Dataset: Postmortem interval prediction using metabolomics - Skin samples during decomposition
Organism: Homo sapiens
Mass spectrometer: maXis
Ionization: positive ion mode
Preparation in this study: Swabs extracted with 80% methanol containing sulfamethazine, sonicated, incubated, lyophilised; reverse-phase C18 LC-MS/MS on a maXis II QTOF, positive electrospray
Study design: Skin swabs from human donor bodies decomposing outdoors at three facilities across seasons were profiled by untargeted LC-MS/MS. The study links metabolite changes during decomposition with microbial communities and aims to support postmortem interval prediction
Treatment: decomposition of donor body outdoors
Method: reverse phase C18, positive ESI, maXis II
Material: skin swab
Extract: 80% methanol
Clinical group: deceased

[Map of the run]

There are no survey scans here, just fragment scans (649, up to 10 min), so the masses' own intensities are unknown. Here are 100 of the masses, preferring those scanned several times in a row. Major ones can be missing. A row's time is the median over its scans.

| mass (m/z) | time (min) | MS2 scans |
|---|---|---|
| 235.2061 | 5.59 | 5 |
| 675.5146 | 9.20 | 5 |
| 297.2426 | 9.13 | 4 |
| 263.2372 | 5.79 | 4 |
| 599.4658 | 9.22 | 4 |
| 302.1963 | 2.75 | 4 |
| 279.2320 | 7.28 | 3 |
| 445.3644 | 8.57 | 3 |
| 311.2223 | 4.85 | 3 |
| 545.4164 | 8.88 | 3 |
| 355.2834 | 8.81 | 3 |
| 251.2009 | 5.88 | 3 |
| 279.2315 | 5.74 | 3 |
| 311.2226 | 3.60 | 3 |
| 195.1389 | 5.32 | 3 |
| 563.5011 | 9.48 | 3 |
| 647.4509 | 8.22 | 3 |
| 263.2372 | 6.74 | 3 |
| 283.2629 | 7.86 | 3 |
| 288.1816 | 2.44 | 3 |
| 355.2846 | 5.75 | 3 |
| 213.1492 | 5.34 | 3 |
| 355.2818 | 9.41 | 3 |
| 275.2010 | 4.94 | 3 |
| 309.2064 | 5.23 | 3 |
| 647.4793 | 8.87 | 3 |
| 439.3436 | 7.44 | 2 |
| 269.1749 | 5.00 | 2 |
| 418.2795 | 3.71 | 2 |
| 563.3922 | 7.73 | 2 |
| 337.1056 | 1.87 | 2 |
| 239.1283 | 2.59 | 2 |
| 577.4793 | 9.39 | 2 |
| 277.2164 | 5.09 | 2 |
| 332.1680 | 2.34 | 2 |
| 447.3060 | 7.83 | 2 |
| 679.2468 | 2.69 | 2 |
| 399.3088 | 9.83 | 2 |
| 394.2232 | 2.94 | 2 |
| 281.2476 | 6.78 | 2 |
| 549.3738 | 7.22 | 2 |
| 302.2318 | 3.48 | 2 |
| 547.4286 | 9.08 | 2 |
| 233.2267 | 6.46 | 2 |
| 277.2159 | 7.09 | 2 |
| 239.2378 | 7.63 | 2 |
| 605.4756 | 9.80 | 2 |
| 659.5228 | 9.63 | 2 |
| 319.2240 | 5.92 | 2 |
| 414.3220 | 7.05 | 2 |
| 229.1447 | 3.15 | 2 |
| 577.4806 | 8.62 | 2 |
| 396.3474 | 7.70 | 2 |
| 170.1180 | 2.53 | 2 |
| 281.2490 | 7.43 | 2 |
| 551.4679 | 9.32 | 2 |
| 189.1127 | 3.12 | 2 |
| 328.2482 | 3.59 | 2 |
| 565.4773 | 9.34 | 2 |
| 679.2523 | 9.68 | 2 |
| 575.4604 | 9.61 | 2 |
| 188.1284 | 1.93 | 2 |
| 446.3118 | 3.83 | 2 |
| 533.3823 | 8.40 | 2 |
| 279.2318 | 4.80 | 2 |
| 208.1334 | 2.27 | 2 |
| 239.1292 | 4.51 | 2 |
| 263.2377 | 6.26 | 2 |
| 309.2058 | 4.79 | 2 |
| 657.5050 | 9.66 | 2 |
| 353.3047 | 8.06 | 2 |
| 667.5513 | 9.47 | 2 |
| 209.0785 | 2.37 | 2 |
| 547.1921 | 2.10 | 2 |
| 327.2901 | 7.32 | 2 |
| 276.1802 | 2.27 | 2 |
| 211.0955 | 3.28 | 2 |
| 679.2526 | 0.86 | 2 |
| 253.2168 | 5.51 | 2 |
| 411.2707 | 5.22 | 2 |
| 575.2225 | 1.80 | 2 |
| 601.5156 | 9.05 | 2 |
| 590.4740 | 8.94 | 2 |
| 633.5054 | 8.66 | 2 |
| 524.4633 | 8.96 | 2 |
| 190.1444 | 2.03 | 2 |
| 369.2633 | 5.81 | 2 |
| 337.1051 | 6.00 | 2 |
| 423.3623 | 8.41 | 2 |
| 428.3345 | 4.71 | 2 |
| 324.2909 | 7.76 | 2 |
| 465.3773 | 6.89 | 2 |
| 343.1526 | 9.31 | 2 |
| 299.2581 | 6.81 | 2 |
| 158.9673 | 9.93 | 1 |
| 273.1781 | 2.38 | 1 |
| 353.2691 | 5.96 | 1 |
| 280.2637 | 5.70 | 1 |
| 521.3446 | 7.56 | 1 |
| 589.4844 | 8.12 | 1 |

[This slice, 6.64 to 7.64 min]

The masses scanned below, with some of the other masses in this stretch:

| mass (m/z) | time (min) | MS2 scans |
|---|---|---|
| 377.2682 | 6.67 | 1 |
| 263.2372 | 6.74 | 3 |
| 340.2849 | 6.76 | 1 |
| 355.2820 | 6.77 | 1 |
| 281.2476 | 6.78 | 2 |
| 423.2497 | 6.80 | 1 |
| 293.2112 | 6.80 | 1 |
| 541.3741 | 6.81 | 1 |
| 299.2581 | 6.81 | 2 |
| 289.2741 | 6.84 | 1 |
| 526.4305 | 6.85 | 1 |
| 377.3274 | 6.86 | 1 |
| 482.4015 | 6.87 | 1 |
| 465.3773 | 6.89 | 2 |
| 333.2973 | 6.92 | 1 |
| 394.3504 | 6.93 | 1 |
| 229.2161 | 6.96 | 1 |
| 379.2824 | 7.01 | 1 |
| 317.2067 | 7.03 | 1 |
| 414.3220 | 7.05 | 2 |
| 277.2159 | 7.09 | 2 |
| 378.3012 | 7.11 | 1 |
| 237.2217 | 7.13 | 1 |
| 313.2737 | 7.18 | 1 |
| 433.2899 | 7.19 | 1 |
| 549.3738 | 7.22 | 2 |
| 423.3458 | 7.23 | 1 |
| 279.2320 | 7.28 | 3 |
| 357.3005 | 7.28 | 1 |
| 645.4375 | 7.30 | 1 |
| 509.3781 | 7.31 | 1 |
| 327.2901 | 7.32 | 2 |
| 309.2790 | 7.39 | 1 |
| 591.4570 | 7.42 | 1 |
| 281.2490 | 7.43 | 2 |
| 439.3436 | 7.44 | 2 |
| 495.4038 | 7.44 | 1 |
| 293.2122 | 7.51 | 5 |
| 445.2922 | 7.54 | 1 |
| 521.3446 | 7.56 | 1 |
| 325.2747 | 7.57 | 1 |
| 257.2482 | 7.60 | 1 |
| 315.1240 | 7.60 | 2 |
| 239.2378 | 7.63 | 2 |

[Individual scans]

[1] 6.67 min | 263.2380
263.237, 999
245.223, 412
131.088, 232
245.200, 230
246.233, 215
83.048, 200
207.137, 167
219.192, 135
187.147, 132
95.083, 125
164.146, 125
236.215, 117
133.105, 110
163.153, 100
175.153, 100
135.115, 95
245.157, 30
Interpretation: Ion formula C18H31O+; adduct and structure open. This scan alone may not settle the call.

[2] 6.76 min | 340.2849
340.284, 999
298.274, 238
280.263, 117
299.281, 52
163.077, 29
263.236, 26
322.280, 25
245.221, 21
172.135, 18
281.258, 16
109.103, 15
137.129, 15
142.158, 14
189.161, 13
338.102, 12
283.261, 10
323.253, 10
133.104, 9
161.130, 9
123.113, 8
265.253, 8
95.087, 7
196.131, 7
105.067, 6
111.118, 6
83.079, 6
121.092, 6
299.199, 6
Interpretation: Ion formula C20H38NO3+; adduct and structure open.
Peak formulas, by exact mass: 340.284 C20H38NO3+ precursor; 298.274 C18H36NO2+; 283.261 C18H35O2+; 280.263 C18H34NO+; 263.236 C18H31O+; 172.135 C9H18NO2+; 163.077 C10H11O2+; 142.158 C9H20N+; 109.103 C8H13+

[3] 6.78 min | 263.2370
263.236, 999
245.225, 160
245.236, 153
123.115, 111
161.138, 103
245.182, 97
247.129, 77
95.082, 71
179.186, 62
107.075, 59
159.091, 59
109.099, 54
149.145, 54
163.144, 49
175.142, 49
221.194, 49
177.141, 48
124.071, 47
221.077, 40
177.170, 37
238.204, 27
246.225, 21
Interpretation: Tentative composition C18H31O+.

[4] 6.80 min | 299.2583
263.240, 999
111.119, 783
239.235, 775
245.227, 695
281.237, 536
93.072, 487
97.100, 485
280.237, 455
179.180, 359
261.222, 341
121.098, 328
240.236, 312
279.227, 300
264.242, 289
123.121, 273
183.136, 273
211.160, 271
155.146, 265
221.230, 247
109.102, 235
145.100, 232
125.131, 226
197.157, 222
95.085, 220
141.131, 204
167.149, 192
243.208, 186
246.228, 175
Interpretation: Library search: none. No confident formula. Neutral losses: 2 H2O to 263.240, 3 H2O to 245.227. Fragments with one fitting formula: 125.131 C9H17+, 109.102 C8H13+, 97.100 C7H13+.

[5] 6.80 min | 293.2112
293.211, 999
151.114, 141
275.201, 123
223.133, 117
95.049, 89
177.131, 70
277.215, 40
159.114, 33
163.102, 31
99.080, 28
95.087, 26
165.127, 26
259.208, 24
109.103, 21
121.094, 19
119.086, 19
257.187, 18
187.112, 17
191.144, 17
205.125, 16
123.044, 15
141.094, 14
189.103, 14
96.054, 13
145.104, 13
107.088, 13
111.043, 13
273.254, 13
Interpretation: Ion formula C18H29O3+; adduct and structure open.
Peak formulas, by exact mass: 293.211 C18H29O3+ precursor; 275.201 C18H27O2+; 257.187 C18H25O+; 223.133 C13H19O3+; 191.144 C13H19O+; 165.127 C11H17O+; 123.044 C7H7O2+; 119.086 C9H11+; 111.043 C6H7O2+; 99.080 C6H11O+; 95.087 C7H11+; 95.049 C6H7O+

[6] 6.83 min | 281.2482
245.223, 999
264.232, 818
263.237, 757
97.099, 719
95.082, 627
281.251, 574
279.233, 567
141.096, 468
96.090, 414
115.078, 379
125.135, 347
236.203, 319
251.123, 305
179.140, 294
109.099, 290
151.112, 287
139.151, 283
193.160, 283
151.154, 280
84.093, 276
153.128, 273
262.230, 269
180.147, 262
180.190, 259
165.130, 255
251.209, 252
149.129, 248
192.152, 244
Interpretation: Tentative composition C18H33O2+. Some main peaks are unassigned, so the spectrum may be mixed.

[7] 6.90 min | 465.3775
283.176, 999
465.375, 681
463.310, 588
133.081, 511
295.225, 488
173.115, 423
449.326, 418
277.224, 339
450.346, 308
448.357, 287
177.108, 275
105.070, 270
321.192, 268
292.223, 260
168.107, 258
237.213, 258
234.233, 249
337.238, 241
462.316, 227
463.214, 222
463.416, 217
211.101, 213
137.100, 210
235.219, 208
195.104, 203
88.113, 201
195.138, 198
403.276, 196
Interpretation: Tentative composition C25H53O7+. This scan alone may not settle the call. Some main peaks are unassigned, so the spectrum may be mixed.

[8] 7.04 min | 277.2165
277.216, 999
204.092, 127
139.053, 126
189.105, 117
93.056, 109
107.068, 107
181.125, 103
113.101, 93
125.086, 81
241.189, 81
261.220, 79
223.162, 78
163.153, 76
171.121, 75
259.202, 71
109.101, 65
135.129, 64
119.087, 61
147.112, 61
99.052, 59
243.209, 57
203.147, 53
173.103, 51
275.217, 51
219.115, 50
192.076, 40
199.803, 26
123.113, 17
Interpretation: Ion formula C18H29O2+; adduct and structure open. This scan alone may not settle the call.

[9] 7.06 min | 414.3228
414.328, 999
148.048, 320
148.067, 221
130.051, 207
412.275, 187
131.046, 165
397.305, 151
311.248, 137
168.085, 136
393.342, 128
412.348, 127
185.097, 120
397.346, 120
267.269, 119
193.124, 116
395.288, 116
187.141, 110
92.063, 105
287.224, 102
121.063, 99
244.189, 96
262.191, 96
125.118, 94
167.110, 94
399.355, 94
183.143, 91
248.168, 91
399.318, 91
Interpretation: Tentative composition C23H44NO5+. This scan alone may not settle the call.

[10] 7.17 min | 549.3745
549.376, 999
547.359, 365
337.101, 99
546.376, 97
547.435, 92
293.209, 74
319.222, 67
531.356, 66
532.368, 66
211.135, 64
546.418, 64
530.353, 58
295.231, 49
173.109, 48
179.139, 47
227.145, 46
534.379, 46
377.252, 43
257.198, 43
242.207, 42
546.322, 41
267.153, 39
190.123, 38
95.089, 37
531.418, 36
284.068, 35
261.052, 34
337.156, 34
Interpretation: Tentative composition C30H54NaO7+.

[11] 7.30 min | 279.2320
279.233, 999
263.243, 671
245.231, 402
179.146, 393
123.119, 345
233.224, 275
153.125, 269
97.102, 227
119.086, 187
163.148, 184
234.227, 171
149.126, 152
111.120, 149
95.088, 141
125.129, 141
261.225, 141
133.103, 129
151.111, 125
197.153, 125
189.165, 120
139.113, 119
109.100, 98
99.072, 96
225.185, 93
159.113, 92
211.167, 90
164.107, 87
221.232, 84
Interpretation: Tentative composition C18H31O2+.

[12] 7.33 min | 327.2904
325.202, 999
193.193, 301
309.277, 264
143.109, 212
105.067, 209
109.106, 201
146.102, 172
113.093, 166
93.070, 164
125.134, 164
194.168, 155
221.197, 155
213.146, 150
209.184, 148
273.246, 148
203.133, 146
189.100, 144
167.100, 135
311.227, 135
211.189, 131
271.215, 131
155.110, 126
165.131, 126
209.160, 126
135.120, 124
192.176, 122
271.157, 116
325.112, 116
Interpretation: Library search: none. No confident formula. Fragments with one fitting formula: 143.109 C8H15O2+, 125.134 C9H17+.

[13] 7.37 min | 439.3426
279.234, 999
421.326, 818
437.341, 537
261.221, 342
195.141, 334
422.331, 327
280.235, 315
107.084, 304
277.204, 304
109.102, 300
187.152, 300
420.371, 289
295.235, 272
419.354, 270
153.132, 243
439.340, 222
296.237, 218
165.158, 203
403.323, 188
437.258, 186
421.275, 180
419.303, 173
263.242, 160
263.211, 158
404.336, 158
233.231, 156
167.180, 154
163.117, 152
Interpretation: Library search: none. No confident formula. Neutral losses: 2 H2O to 403.323. Fragments with one fitting formula: 167.180 C12H23+, 109.102 C8H13+.

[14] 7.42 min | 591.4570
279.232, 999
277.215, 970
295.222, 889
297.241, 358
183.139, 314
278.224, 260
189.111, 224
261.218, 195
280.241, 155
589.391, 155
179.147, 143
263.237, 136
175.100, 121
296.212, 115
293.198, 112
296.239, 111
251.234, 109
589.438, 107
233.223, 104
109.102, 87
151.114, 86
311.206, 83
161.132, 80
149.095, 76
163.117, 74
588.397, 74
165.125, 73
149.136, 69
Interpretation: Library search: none. Ranked ion formulas (unconfirmed): C31H63N2O8+ 0.10. Fragments with one fitting formula: 109.102 C8H13+.

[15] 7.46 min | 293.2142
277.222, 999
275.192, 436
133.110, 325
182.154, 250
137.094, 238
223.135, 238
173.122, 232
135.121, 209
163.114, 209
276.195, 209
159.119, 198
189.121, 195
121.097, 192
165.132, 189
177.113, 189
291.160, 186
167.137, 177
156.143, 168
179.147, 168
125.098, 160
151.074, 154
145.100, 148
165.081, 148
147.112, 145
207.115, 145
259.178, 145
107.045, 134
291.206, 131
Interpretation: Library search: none. No confident formula. Fragments with one fitting formula: 147.112 C6H15N2O2+, 125.098 C8H13O+.

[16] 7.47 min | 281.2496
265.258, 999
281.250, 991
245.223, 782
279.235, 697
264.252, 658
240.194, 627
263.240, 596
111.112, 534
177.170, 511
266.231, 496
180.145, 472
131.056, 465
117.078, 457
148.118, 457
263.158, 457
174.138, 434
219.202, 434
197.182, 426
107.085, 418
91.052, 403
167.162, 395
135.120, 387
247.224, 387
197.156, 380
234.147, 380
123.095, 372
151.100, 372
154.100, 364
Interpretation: Tentative composition C18H33O2+. This scan alone may not settle the call. Some main peaks are unassigned, so the spectrum may be mixed.

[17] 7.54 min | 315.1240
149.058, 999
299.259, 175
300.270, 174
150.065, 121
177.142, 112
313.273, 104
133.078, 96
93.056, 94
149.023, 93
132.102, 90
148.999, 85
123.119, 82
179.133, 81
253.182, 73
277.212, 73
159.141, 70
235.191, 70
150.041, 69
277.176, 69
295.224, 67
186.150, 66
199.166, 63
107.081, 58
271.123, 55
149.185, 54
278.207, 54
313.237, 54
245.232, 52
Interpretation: Likely Diethylene glycol dibenzoate, O=C(OCCOCCOC(=O)c1ccccc1)c1ccccc1 (C18H18O5, [M+H]+). This scan alone may not settle the call.
Chance of each structure for C18H18O5 [M+H]+: Diethylene glycol dibenzoate, O=C(OCCOCCOC(=O)c1ccccc1)c1ccccc1: 86%; none of these: 14%
Peak formulas, by exact mass: 149.058 C9H9O2+; 149.023 C8H5O3+; 93.056 C3H9O3+

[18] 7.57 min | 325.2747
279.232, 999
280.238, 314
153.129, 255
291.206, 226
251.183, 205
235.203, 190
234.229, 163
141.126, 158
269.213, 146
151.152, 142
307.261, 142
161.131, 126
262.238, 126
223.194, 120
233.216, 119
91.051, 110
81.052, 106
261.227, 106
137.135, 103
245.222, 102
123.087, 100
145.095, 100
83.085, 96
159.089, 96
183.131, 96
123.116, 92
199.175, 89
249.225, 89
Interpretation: Tentative composition C20H37O3+. This scan alone may not settle the call.

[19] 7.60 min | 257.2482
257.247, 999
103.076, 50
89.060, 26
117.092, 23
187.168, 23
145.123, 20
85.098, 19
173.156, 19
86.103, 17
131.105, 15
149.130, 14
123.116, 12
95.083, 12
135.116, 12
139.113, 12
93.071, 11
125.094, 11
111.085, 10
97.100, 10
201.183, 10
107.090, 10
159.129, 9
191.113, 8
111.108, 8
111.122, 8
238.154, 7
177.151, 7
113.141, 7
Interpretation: Tentative composition C16H33O2+.

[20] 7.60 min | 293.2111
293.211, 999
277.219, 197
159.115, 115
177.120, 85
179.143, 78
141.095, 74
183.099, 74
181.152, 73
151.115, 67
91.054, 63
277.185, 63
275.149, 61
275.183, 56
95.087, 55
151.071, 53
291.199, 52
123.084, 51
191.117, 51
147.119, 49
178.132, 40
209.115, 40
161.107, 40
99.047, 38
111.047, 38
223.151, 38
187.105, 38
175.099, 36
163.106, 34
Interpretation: Tentative composition C18H29O3+. This scan alone may not settle the call.

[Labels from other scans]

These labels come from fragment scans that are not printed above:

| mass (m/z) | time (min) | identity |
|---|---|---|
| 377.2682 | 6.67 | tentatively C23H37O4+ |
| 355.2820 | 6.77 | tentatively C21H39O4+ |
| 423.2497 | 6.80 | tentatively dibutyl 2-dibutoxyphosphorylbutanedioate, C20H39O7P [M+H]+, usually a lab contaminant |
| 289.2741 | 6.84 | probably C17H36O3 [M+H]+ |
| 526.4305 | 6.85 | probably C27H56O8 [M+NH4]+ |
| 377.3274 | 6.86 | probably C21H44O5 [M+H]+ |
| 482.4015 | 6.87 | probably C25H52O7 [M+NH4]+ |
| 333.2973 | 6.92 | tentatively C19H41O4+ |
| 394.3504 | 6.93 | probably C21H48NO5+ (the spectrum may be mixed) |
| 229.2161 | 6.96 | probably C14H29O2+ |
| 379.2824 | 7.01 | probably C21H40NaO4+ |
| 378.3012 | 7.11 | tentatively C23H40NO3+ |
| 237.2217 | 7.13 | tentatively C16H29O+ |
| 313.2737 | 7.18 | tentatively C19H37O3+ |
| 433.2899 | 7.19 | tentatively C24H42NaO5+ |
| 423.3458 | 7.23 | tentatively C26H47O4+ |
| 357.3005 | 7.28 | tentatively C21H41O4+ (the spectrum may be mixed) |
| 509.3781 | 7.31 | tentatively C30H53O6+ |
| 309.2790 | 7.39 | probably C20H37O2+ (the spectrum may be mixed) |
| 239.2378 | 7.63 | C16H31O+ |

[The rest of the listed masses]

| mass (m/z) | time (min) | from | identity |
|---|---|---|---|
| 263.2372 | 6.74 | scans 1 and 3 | probably C18H31O+ |
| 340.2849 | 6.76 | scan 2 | C20H38NO3+ |
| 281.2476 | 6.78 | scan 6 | tentatively C18H33O2+ (the spectrum may be mixed) |
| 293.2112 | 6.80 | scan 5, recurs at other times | C18H29O3+ (perhaps background, or a peak's tail) |
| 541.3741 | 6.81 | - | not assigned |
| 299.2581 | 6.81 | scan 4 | not assigned |
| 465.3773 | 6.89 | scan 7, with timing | probably [M+H]+ of the molecule that gives 482.4015 (C25H52O7) |
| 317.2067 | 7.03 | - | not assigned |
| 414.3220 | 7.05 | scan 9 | tentatively C23H44NO5+ |
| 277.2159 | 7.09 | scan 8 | probably C18H29O2+ |
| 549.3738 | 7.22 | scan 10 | tentatively C30H54NaO7+ |
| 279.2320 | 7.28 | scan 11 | tentatively C18H31O2+ |
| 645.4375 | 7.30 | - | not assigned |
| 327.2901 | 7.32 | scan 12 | not assigned |
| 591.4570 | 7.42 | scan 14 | not assigned |
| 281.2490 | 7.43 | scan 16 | tentatively C18H33O2+ (the spectrum may be mixed) |
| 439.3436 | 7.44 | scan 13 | not assigned |
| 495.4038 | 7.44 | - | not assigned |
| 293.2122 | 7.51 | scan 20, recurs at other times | tentatively C18H29O3+ (perhaps background, or a peak's tail) |
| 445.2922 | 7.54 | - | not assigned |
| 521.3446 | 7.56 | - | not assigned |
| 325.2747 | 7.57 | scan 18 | tentatively C20H37O3+ |
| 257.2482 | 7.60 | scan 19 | tentatively C16H33O2+ |
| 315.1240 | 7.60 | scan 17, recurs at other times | likely Diethylene glycol dibenzoate, C18H18O5 [M+H]+, usually a lab contaminant (perhaps background, or a peak's tail) |

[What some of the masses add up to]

- At 6.87 min, 2 masses probably come from one molecule, C25H52O7: 482.4015 [M+NH4]+ and 465.3773 [M+H]+.